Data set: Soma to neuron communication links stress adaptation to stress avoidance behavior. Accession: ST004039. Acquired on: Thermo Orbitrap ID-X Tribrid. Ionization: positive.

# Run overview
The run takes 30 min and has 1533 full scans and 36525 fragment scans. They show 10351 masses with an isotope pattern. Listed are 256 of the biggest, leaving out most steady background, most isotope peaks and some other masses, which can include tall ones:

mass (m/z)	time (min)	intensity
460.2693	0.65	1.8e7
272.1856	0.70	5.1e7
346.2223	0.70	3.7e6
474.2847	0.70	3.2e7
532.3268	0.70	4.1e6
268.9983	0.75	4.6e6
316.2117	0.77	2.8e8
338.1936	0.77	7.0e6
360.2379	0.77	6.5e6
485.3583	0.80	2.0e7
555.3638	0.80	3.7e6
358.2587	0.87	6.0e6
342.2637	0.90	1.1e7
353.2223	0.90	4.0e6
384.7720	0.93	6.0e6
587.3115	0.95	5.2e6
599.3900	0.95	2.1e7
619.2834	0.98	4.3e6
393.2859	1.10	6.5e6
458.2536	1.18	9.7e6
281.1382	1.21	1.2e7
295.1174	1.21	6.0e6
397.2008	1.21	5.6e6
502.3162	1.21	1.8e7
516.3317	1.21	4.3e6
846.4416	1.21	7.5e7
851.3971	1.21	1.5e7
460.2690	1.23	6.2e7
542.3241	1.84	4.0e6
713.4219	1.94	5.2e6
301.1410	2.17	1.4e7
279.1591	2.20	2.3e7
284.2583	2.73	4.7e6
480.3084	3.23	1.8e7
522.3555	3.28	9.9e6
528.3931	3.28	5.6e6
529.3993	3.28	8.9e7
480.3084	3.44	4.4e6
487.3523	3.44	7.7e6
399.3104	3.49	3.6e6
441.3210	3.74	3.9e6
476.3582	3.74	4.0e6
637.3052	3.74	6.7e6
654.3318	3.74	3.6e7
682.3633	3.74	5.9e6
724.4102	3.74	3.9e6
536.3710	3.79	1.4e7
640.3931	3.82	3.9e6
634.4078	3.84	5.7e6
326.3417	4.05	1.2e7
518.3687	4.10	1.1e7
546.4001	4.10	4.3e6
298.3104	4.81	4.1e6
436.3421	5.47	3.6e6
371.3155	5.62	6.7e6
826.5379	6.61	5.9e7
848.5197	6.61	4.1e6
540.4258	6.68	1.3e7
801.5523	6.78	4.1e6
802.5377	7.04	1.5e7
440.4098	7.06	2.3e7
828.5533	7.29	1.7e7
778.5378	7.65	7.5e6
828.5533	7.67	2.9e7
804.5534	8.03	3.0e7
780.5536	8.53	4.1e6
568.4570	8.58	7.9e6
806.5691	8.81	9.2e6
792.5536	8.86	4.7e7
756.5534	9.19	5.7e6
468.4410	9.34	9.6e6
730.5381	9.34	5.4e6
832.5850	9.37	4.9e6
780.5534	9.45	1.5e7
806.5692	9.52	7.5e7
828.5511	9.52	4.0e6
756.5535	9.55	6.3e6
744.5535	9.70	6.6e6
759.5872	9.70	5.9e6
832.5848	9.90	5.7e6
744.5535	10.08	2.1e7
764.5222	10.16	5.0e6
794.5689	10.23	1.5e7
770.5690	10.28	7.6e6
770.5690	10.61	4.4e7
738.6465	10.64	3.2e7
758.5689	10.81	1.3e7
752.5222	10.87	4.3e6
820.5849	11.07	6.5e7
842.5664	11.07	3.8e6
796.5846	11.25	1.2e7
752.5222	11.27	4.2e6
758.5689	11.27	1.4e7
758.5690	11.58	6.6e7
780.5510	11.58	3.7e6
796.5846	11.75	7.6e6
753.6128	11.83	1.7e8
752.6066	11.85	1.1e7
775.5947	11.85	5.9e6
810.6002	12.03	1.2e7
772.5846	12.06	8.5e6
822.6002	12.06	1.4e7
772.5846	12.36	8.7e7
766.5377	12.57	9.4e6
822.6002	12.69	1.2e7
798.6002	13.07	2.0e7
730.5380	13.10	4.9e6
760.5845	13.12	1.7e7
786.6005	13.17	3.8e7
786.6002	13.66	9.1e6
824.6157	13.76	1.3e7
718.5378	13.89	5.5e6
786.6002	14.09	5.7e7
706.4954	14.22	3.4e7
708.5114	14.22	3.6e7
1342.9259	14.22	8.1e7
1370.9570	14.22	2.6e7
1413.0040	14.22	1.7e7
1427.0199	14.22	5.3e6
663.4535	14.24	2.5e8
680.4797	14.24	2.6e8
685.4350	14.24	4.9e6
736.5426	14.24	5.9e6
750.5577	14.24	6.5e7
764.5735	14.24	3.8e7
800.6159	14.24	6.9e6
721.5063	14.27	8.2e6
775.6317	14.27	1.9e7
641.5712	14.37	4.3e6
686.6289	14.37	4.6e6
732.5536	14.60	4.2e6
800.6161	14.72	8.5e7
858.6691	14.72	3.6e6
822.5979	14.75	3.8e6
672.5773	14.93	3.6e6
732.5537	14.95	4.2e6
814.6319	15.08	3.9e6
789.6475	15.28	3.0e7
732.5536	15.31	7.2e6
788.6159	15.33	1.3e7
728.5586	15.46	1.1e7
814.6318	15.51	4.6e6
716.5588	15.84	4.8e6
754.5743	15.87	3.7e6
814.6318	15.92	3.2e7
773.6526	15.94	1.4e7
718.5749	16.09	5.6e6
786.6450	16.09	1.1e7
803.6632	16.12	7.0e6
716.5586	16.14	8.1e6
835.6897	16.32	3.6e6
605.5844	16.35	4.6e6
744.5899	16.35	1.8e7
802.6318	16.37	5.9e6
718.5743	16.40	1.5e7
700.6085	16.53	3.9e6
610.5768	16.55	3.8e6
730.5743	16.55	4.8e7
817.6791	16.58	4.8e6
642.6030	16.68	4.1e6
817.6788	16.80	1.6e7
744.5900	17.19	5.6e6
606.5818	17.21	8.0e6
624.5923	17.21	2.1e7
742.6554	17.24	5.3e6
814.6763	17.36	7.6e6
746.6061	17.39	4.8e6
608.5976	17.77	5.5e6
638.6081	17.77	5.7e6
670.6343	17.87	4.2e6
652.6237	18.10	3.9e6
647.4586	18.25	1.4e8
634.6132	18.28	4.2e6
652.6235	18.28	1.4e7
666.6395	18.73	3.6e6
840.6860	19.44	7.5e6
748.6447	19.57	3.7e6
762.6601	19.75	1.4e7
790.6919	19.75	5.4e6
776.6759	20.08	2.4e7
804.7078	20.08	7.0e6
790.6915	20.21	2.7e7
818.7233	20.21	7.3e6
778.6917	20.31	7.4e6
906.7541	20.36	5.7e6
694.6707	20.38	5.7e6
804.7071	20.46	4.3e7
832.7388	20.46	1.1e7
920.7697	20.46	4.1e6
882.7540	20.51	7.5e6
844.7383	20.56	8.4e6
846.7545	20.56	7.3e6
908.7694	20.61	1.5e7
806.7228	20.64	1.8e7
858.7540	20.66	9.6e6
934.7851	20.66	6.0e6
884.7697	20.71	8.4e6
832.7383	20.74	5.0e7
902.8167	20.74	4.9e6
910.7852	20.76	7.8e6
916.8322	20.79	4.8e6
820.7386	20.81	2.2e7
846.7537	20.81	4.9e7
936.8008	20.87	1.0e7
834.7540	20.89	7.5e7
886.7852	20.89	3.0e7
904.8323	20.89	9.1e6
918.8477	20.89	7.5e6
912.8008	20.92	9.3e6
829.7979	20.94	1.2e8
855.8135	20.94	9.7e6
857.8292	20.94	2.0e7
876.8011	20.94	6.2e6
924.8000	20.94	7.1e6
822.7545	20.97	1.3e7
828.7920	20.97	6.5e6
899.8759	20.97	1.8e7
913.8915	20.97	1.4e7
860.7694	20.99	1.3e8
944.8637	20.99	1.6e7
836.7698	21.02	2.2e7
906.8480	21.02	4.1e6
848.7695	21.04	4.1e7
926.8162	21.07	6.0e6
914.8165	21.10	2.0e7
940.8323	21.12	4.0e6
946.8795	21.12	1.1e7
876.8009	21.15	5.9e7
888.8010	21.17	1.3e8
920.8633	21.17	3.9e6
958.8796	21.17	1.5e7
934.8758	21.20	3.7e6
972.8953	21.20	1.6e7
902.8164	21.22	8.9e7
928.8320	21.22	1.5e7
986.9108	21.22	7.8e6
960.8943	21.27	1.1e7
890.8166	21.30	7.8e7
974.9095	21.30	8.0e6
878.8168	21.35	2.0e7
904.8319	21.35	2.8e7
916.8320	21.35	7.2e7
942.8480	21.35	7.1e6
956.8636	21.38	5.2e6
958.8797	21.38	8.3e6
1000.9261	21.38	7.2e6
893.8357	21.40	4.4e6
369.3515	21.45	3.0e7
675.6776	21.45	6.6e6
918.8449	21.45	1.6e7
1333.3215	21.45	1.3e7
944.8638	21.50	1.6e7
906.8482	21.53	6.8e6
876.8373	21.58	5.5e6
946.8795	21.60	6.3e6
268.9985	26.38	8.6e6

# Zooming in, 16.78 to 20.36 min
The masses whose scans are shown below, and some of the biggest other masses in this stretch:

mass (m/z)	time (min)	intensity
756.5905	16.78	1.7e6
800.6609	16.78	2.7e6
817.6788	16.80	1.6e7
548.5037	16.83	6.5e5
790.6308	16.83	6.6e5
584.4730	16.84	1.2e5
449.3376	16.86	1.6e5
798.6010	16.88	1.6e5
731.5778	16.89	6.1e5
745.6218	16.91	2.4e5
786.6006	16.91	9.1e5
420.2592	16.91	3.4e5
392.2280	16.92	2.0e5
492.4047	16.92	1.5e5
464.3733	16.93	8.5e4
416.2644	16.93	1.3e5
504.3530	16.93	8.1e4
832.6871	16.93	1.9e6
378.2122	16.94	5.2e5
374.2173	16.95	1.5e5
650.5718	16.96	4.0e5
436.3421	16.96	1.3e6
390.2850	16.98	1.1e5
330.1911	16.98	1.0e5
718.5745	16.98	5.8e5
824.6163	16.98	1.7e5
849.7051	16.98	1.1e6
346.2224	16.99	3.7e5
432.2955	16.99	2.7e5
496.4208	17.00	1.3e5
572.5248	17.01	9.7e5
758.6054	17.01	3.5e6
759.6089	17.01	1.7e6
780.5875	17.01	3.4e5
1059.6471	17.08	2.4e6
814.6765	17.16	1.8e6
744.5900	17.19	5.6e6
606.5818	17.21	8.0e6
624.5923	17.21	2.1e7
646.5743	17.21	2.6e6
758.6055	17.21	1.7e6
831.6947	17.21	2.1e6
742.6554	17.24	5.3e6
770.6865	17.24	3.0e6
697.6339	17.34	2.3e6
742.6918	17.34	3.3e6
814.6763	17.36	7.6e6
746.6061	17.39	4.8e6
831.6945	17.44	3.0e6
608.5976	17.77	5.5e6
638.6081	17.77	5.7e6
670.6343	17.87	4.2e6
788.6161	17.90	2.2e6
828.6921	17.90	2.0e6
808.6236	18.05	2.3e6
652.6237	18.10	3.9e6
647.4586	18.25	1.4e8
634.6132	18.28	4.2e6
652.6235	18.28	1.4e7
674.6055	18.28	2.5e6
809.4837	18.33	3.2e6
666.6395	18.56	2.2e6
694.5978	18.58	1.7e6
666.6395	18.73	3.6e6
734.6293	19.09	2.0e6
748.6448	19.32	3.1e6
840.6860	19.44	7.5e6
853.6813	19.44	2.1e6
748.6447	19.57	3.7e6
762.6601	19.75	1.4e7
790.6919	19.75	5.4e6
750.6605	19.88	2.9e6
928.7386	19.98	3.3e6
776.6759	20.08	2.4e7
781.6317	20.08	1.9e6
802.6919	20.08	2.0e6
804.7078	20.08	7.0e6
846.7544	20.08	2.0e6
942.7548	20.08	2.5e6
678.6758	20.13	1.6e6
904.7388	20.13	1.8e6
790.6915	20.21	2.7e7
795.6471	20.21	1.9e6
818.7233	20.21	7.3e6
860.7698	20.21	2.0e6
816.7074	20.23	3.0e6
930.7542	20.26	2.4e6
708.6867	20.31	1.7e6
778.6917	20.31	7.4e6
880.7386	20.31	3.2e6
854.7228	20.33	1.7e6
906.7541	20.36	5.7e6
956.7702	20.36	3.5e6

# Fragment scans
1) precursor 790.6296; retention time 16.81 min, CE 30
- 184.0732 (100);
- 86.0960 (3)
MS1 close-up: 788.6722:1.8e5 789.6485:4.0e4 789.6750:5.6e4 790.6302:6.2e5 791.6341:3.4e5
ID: Level 3: PC 36:0 | C44H88NO8P | [M+H]+.
Peak assignments:
184.0732 C5H15NO4P+

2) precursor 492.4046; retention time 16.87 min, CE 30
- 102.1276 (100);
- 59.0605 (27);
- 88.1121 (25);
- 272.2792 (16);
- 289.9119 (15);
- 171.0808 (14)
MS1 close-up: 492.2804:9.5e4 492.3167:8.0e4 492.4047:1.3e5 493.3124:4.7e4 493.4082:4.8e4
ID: Tentative composition C30H54NO4+. The spectrum may be mixed.
Peak assignments:
88.1121 C5H14N+
102.1276 C6H16N+
171.0808 C12H11O+

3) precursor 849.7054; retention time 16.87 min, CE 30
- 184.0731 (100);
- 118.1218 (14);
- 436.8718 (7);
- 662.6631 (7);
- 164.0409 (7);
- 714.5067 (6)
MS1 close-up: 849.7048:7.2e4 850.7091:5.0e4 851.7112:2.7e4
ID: A weak lead: PC 39:0, C47H94NO8P, [M+NH4]+.
Peak assignments:
118.1218 C6H16NO+
184.0731 C5H15NO4P+

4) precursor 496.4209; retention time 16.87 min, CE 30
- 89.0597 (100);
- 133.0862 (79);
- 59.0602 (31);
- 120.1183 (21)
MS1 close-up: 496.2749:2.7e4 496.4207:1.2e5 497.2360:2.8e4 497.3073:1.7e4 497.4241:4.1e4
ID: C26H58NO7+; most likely C26H54O7 as [M+NH4]+. No structure assigned. This scan alone may not settle the call.
Structure candidates for C26H54O7 [M+NH4]+, most likely first:
3,6,9,12,15,18-Hexaoxadotriacontan-1-ol, CCCCCCCCCCCCCCOCCOCCOCCOCCOCCOCCO: 28%
CCCCCCCCCCCCC(C)OCCOCCOCCOCCOCCOCCO (in silico): 5%
not listed: 67%

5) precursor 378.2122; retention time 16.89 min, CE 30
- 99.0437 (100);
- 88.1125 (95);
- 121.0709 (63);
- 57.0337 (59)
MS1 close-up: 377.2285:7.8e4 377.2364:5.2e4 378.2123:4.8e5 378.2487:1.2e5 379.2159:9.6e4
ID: Ion formula C17H32NO8+; adduct and structure open. This scan alone may not settle the call.
Peak assignments:
57.0337 C3H5O+
88.1125 C5H14N+
99.0437 C5H7O2+

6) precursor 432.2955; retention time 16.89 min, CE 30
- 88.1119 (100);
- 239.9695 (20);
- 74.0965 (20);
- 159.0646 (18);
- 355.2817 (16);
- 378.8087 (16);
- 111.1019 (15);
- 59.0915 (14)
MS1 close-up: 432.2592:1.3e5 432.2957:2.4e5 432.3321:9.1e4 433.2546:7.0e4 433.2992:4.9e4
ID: Tentative composition C22H42NO7+. This scan alone may not settle the call. The spectrum may be mixed.
Peak assignments:
74.0965 C4H12N+
88.1119 C5H14N+
159.0646 C7H11O4+

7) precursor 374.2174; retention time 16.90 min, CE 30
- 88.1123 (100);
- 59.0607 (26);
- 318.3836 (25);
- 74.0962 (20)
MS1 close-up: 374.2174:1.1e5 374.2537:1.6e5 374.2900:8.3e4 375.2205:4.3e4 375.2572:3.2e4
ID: Tentative composition C18H32NO7+. This scan alone may not settle the call. The spectrum may be mixed.
Peak assignments:
74.0962 C4H12N+
88.1123 C5H14N+

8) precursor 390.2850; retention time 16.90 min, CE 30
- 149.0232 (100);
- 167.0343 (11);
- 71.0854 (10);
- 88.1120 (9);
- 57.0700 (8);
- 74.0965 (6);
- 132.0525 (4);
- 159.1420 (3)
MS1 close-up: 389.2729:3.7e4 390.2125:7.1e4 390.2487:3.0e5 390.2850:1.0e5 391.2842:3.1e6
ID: By mass alone: 88.1120 C5H14N+, 74.0965 C4H12N+, 71.0854 C5H11+, 57.0700 C4H9+. No confident formula. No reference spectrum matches. The spectrum may be mixed.

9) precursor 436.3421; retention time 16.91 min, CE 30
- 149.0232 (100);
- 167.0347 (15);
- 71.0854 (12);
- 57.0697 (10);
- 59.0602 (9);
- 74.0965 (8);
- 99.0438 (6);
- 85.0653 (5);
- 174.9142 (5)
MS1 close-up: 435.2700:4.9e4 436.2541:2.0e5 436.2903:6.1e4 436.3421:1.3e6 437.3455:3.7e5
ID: C26H46NO4+; most likely C26H42O4 as [M+NH4]+. No structure assigned. Class: Benzene and substituted derivatives.
Structure candidates for C26H42O4 [M+NH4]+, most likely first:
Dinonyl phthalate, CCCCCCCCCOC(=O)c1ccccc1C(=O)OCCCCCCCCC: 11%
Octyl decyl phthalate, CCCCCCCCCCOC(=O)c1ccccc1C(=O)OCCCCCCCC: 5%
1-O-heptyl 2-O-undecyl benzene-1,2-dicarboxylate, CCCCCCCCCCCOC(=O)c1ccccc1C(=O)OCCCCCCC: 4%
bis(2-ethylheptyl) benzene-1,2-dicarboxylate, CCCCCC(CC)COC(=O)c1ccccc1C(=O)OCC(CC)CCCCC: 3%
not listed: 77%
Peak assignments:
57.0697 C4H9+
71.0854 C5H11+
85.0653 C5H9O+
99.0438 C5H7O2+
149.0232 C8H5O3+

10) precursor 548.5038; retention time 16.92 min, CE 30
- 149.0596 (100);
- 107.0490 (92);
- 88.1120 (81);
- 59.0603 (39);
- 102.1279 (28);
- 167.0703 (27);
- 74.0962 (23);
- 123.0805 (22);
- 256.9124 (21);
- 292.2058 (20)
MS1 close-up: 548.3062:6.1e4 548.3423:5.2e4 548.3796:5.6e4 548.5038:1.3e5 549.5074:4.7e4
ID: Ion formula C35H66NO3+; adduct and structure open. Class: Fatty Acyls. This scan alone may not settle the call. The spectrum may be mixed.
Peak assignments:
107.0490 C7H7O+
123.0805 C8H11O+
149.0596 C9H9O2+
167.0703 C9H11O3+

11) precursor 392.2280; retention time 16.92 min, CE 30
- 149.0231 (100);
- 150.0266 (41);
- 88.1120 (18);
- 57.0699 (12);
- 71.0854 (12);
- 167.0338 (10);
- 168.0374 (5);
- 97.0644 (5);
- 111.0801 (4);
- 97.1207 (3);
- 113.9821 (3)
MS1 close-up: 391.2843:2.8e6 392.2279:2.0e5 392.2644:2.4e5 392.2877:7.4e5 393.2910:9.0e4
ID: Tentative composition C18H34NO8+. Another ion of the same compound would help confirm this. The spectrum may be mixed.
Peak assignments:
57.0699 C4H9+
71.0854 C5H11+
88.1120 C5H14N+
97.0644 C6H9O+
149.0231 C8H5O3+
167.0338 C8H7O4+

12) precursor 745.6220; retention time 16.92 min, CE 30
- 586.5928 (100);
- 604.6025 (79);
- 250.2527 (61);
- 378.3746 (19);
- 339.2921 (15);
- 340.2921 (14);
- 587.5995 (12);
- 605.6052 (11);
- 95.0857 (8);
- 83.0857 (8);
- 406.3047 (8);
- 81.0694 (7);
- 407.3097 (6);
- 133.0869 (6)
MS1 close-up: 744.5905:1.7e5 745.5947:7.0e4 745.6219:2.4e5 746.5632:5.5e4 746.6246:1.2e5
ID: C42H86N2O6P+; most likely C42H85N2O6P as [M+H]+. No structure assigned. Class: Organic phosphoric acids and derivatives.
Peak assignments:
81.0694 C6H9+
83.0857 C6H11+
95.0857 C7H11+
250.2527 C17H32N+
586.5928 C40H76NO+
604.6025 C40H78NO2+ loss of C2H8NO4P

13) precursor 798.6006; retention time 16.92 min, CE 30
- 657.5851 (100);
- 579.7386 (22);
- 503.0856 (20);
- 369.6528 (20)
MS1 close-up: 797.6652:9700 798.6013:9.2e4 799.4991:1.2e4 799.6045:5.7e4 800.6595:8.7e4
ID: Tentative composition C45H85NO8P+.

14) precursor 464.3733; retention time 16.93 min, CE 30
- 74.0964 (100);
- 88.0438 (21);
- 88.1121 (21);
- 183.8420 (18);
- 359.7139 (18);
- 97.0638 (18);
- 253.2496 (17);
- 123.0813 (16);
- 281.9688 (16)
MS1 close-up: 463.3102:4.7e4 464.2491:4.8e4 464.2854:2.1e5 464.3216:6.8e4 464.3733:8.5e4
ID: Tentative composition C28H50NO4+. The spectrum may be mixed.
Peak assignments:
74.0964 C4H12N+
88.1121 C5H14N+
97.0638 C6H9O+

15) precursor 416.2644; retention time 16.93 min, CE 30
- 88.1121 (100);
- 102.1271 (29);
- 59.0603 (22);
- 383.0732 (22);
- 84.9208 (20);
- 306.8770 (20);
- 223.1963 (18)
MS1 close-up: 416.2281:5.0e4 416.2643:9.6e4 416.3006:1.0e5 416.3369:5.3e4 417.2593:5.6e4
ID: By mass alone: 88.1121 C5H14N+, 59.0603 C2H7N2+. No confident formula. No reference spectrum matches. The spectrum may be mixed.

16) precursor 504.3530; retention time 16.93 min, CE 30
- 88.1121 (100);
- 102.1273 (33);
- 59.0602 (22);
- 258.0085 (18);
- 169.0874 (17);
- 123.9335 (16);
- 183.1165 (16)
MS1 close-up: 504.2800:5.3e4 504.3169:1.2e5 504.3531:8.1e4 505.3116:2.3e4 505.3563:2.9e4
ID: By mass alone: 102.1273 C6H16N+, 88.1121 C5H14N+, 59.0602 C2H7N2+. No confident formula. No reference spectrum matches. The spectrum may be mixed.

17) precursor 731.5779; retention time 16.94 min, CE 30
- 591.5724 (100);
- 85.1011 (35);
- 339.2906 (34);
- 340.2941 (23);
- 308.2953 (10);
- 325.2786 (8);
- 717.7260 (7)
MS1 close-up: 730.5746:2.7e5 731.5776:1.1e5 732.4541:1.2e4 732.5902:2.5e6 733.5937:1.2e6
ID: Ion formula C41H81NO7P+; adduct and structure open. The selected precursor is its M+1 isotope peak.

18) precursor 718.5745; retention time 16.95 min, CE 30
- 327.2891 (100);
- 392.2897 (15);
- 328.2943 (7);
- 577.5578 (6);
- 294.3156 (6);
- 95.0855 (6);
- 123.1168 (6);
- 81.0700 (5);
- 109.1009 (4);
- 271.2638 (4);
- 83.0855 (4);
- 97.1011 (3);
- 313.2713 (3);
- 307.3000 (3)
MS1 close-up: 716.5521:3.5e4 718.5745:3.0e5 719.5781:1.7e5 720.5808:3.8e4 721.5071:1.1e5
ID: Ion formula C40H81NO7P+; adduct and structure open. Class: Glycerophospholipids.
Peak assignments:
81.0700 C6H9+
95.0855 C7H11+
109.1009 C8H13+
123.1168 C9H15+
294.3156 C20H40N+
327.2891 C20H39O3+

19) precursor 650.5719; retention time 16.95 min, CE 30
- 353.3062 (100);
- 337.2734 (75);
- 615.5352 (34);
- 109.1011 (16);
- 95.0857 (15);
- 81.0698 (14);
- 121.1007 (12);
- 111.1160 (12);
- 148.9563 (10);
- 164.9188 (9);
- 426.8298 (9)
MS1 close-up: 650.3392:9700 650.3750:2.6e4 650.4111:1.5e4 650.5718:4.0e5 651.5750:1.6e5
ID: Ion formula C40H76NO5+; adduct and structure open. Class: Glycerolipids.
Peak assignments:
81.0698 C6H9+
95.0857 C7H11+
109.1011 C8H13+
111.1160 C8H15+
121.1007 C9H13+
337.2734 C21H37O3+
353.3062 C25H39N+•
615.5352 C40H71O4+ loss of H2O + NH3

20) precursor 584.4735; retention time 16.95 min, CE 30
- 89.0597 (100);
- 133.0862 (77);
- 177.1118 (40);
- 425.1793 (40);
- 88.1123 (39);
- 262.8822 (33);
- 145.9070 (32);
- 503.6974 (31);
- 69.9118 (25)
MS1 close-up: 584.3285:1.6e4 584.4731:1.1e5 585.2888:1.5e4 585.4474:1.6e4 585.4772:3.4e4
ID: Tentative composition C30H66NO9+.
Peak assignments:
89.0597 C4H9O2+
133.0862 C6H13O3+
177.1118 C8H17O4+

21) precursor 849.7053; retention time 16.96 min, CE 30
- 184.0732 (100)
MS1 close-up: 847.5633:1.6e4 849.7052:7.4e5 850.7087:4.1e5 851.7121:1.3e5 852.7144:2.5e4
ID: Ion formula C47H98N2O8P+; adduct and structure open.
Peak assignments:
184.0732 C5H15NO4P+

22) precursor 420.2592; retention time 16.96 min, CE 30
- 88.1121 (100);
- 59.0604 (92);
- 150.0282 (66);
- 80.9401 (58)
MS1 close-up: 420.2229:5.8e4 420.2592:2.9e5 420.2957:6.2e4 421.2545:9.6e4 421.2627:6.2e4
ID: Tentative composition C20H38NO8+. This scan alone may not settle the call. Some main peaks are unassigned, so the spectrum may be mixed.

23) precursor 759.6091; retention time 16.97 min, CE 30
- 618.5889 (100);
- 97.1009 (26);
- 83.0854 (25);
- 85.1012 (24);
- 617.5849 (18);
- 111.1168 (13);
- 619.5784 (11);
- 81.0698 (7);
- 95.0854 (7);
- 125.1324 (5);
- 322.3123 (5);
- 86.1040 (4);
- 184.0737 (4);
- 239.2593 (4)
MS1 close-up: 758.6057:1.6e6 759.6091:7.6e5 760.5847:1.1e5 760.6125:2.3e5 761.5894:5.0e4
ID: Ion formula C43H85NO7P+; adduct and structure open. Class: Glycerophospholipids. The selected precursor is its M+1 isotope peak.

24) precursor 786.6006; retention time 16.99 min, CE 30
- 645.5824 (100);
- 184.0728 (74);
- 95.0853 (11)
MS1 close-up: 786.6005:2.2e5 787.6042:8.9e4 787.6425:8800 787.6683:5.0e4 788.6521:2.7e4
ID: Ion formula C44H85NO8P+; adduct and structure open. Class: Glycerophospholipids.
Peak assignments:
95.0853 C7H11+
184.0728 C5H15NO4P+
645.5824 C42H77O4+ loss of C2H8NO4P

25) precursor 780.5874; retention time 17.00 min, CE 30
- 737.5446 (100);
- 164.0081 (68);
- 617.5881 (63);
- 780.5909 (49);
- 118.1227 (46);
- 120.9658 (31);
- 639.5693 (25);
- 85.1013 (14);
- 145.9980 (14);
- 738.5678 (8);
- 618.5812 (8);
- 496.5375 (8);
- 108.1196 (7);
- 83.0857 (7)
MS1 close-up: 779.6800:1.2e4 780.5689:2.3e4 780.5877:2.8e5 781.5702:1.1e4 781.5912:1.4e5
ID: Ion formula C43H84NNaO7P+; adduct and structure open. Another ion of the same compound would help confirm this.
Peak assignments:
83.0857 C6H11+
85.1013 C6H13+
118.1227 C6H16NO+
145.9980 C2H6NNaO3P+
164.0081 C2H8NNaO4P+
618.5812 C40H76NO3+ loss of C3H8NaO4P
639.5693 C41H76NaO3+ loss of C2H8NO4P
737.5446 C41H79NaO7P+ loss of C2H5N
780.5909 C43H84NNaO7P+ (precursor)

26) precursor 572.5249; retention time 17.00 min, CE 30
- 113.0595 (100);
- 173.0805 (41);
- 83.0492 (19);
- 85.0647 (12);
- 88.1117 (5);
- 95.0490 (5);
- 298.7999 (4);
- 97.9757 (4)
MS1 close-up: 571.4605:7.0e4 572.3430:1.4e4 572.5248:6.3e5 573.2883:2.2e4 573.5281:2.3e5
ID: Tentative composition C34H70NO5+.
Peak assignments:
83.0492 C5H7O+
85.0647 C5H9O+
95.0490 C6H7O+
113.0595 C6H9O2+
173.0805 C8H13O4+

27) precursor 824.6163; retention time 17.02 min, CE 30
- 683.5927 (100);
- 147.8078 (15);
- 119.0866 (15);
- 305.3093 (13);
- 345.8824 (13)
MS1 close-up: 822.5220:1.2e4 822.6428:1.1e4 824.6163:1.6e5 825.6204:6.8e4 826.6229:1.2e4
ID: [M+H]+ of PE 42:4, C47H86NO8P (rule-based lipid annotation).

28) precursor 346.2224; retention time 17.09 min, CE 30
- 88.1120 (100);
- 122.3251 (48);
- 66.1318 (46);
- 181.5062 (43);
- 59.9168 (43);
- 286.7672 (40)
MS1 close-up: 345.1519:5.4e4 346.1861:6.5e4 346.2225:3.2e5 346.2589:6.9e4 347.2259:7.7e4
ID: Tentative composition C17H32NO6+. This scan alone may not settle the call. Some main peaks are unassigned, so the spectrum may be mixed.

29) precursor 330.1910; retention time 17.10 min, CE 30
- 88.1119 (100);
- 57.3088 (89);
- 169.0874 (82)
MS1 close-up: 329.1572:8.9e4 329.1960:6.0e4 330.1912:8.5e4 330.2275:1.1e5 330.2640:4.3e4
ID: Tentative composition C16H28NO6+. The spectrum may be mixed.
Peak assignments:
88.1119 C5H14N+
169.0874 C12H11N+•

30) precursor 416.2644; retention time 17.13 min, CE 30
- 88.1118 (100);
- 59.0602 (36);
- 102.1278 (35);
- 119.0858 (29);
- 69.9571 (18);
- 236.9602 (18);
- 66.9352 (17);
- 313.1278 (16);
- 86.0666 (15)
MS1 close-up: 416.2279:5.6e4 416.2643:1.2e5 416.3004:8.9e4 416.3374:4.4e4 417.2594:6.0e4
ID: By mass alone: 119.0858 C9H11+, 102.1278 C6H16N+, 88.1118 C5H14N+, 59.0602 C2H7N2+. No confident formula. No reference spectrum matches. The spectrum may be mixed.

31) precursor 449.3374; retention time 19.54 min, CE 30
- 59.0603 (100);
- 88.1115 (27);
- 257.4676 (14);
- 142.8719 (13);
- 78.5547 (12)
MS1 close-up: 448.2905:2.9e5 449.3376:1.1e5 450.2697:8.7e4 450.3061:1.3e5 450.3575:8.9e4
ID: Tentative composition C26H45N2O4+. The spectrum may be mixed.
Peak assignments:
59.0603 C2H7N2+
88.1115 C5H14N+

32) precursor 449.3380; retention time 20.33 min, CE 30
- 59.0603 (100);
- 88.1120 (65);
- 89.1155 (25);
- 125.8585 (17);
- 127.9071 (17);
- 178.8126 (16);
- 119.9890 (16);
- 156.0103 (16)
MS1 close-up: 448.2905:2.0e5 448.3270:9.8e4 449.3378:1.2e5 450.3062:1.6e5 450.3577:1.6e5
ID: By mass alone: 88.1120 C5H14N+, 59.0603 C2H7N2+. Ranked ion formulas (unconfirmed): C26H45N2O4+, score 0.11. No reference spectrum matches.

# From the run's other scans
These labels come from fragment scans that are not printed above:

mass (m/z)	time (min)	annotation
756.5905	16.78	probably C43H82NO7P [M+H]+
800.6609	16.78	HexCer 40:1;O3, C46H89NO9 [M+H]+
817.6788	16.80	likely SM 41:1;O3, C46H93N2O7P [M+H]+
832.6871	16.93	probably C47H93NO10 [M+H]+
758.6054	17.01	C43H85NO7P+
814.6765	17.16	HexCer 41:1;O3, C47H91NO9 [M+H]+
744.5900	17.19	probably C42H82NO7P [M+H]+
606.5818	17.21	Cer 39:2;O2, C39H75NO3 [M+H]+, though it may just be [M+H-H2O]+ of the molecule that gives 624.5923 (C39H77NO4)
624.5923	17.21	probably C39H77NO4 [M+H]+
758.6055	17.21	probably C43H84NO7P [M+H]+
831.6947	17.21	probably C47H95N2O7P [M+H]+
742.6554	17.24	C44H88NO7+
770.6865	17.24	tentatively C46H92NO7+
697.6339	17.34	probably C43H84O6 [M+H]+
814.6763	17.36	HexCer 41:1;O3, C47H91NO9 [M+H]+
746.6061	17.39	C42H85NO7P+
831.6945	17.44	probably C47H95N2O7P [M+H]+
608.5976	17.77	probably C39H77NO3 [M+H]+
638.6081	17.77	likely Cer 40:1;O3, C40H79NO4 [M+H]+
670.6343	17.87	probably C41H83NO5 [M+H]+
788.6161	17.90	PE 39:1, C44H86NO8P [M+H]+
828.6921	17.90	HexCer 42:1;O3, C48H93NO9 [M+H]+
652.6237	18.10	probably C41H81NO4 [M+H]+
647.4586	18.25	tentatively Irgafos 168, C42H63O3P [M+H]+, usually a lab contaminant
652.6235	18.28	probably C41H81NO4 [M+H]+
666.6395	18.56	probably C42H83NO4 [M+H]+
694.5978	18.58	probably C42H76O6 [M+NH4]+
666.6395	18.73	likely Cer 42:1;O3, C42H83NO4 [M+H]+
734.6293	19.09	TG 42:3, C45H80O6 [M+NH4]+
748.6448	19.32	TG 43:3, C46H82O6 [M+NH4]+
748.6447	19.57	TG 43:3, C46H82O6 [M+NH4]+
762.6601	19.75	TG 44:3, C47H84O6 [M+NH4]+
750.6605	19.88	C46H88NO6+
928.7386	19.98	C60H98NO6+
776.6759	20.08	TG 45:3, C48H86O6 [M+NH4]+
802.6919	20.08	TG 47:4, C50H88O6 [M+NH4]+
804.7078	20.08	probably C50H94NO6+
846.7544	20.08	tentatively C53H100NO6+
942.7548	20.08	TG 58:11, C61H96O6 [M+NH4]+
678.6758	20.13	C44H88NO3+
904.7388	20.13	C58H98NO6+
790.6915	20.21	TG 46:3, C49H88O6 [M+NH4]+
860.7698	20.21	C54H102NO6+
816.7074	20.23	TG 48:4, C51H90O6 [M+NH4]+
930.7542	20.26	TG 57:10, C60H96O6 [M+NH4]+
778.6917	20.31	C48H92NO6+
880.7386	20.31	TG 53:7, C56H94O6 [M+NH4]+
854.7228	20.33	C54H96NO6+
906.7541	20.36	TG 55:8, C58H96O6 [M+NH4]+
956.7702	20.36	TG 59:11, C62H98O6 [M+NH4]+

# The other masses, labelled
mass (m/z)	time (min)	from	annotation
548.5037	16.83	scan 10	probably C35H66NO3+ (the spectrum may be mixed)
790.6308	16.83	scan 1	PC 36:0, C44H88NO8P [M+H]+
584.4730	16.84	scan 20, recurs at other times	tentatively C30H66NO9+ (perhaps background, or a peak's tail)
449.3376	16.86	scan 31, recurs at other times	tentatively C26H45N2O4+ (the spectrum may be mixed) (perhaps background, or a peak's tail)
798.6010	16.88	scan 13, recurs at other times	tentatively C45H85NO8P+ (perhaps background, or a peak's tail)
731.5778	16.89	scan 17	perhaps an isotope peak of C41H81NO7P+
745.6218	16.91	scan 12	probably C42H85N2O6P [M+H]+
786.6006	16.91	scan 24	C44H85NO8P+
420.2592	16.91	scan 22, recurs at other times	tentatively C20H38NO8+ (the spectrum may be mixed) (perhaps background, or a peak's tail)
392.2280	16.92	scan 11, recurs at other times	tentatively C18H34NO8+ (the spectrum may be mixed) (perhaps background, or a peak's tail)
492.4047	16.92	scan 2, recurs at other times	tentatively C30H54NO4+ (the spectrum may be mixed) (perhaps background, or a peak's tail)
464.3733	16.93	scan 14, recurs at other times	tentatively C28H50NO4+ (the spectrum may be mixed) (perhaps background, or a peak's tail)
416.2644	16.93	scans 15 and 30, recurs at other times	unassigned (perhaps background, or a peak's tail)
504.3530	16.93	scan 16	unassigned
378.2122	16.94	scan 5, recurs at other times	probably C17H32NO8+ (perhaps background, or a peak's tail)
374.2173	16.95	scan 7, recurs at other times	tentatively C18H32NO7+ (the spectrum may be mixed) (perhaps background, or a peak's tail)
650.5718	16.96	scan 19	C40H76NO5+
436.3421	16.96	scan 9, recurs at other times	probably C26H42O4 [M+NH4]+ (perhaps background, or a peak's tail)
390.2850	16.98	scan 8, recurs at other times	unassigned (perhaps background, or a peak's tail)
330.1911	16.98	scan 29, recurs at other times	tentatively C16H28NO6+ (the spectrum may be mixed) (perhaps background, or a peak's tail)
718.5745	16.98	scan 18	C40H81NO7P+
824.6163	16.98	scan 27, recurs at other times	PE 42:4, C47H86NO8P [M+H]+ (perhaps background, or a peak's tail)
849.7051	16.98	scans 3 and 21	tentatively PC 39:0, C47H94NO8P [M+NH4]+
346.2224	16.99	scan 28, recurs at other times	tentatively C17H32NO6+ (the spectrum may be mixed) (perhaps background, or a peak's tail)
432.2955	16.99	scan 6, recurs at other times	tentatively C22H42NO7+ (the spectrum may be mixed) (perhaps background, or a peak's tail)
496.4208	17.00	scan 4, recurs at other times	probably C26H54O7 [M+NH4]+ (perhaps background, or a peak's tail)
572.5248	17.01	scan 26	tentatively C34H70NO5+
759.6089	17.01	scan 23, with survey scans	probably an isotope peak of 758.6054
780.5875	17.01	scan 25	probably C43H84NNaO7P+
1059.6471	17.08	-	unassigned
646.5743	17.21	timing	probably [M+Na]+ of the molecule that gives 624.5923 (C39H77NO4)
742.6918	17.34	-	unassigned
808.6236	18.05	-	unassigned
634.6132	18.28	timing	probably [M+H-H2O]+ of the molecule that gives 652.6235 (C41H81NO4)
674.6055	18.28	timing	probably [M+Na]+ of the molecule that gives 652.6235 (C41H81NO4)
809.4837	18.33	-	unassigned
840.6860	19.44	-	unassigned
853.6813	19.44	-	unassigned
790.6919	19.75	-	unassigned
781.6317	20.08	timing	probably [M+Na]+ of the molecule that gives 776.6759 (TG 45:3)
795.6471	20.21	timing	probably [M+Na]+ of the molecule that gives 790.6915 (TG 46:3)
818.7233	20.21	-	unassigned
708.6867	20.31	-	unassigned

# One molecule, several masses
- At 17.21 min, 2 masses probably come from one molecule, C39H77NO4: 624.5923 [M+H]+ and 646.5743 [M+Na]+.
- At 18.28 min, 3 masses probably come from one molecule, C41H81NO4: 652.6235 [M+H]+, 674.6055 [M+Na]+ and 634.6132 [M+H-H2O]+.
- At 20.08 min, 2 masses probably come from one molecule, TG 45:3 (C48H86O6): 776.6759 [M+NH4]+ and 781.6317 [M+Na]+.
- At 20.21 min, 2 masses probably come from one molecule, TG 46:3 (C49H88O6): 790.6915 [M+NH4]+ and 795.6471 [M+Na]+.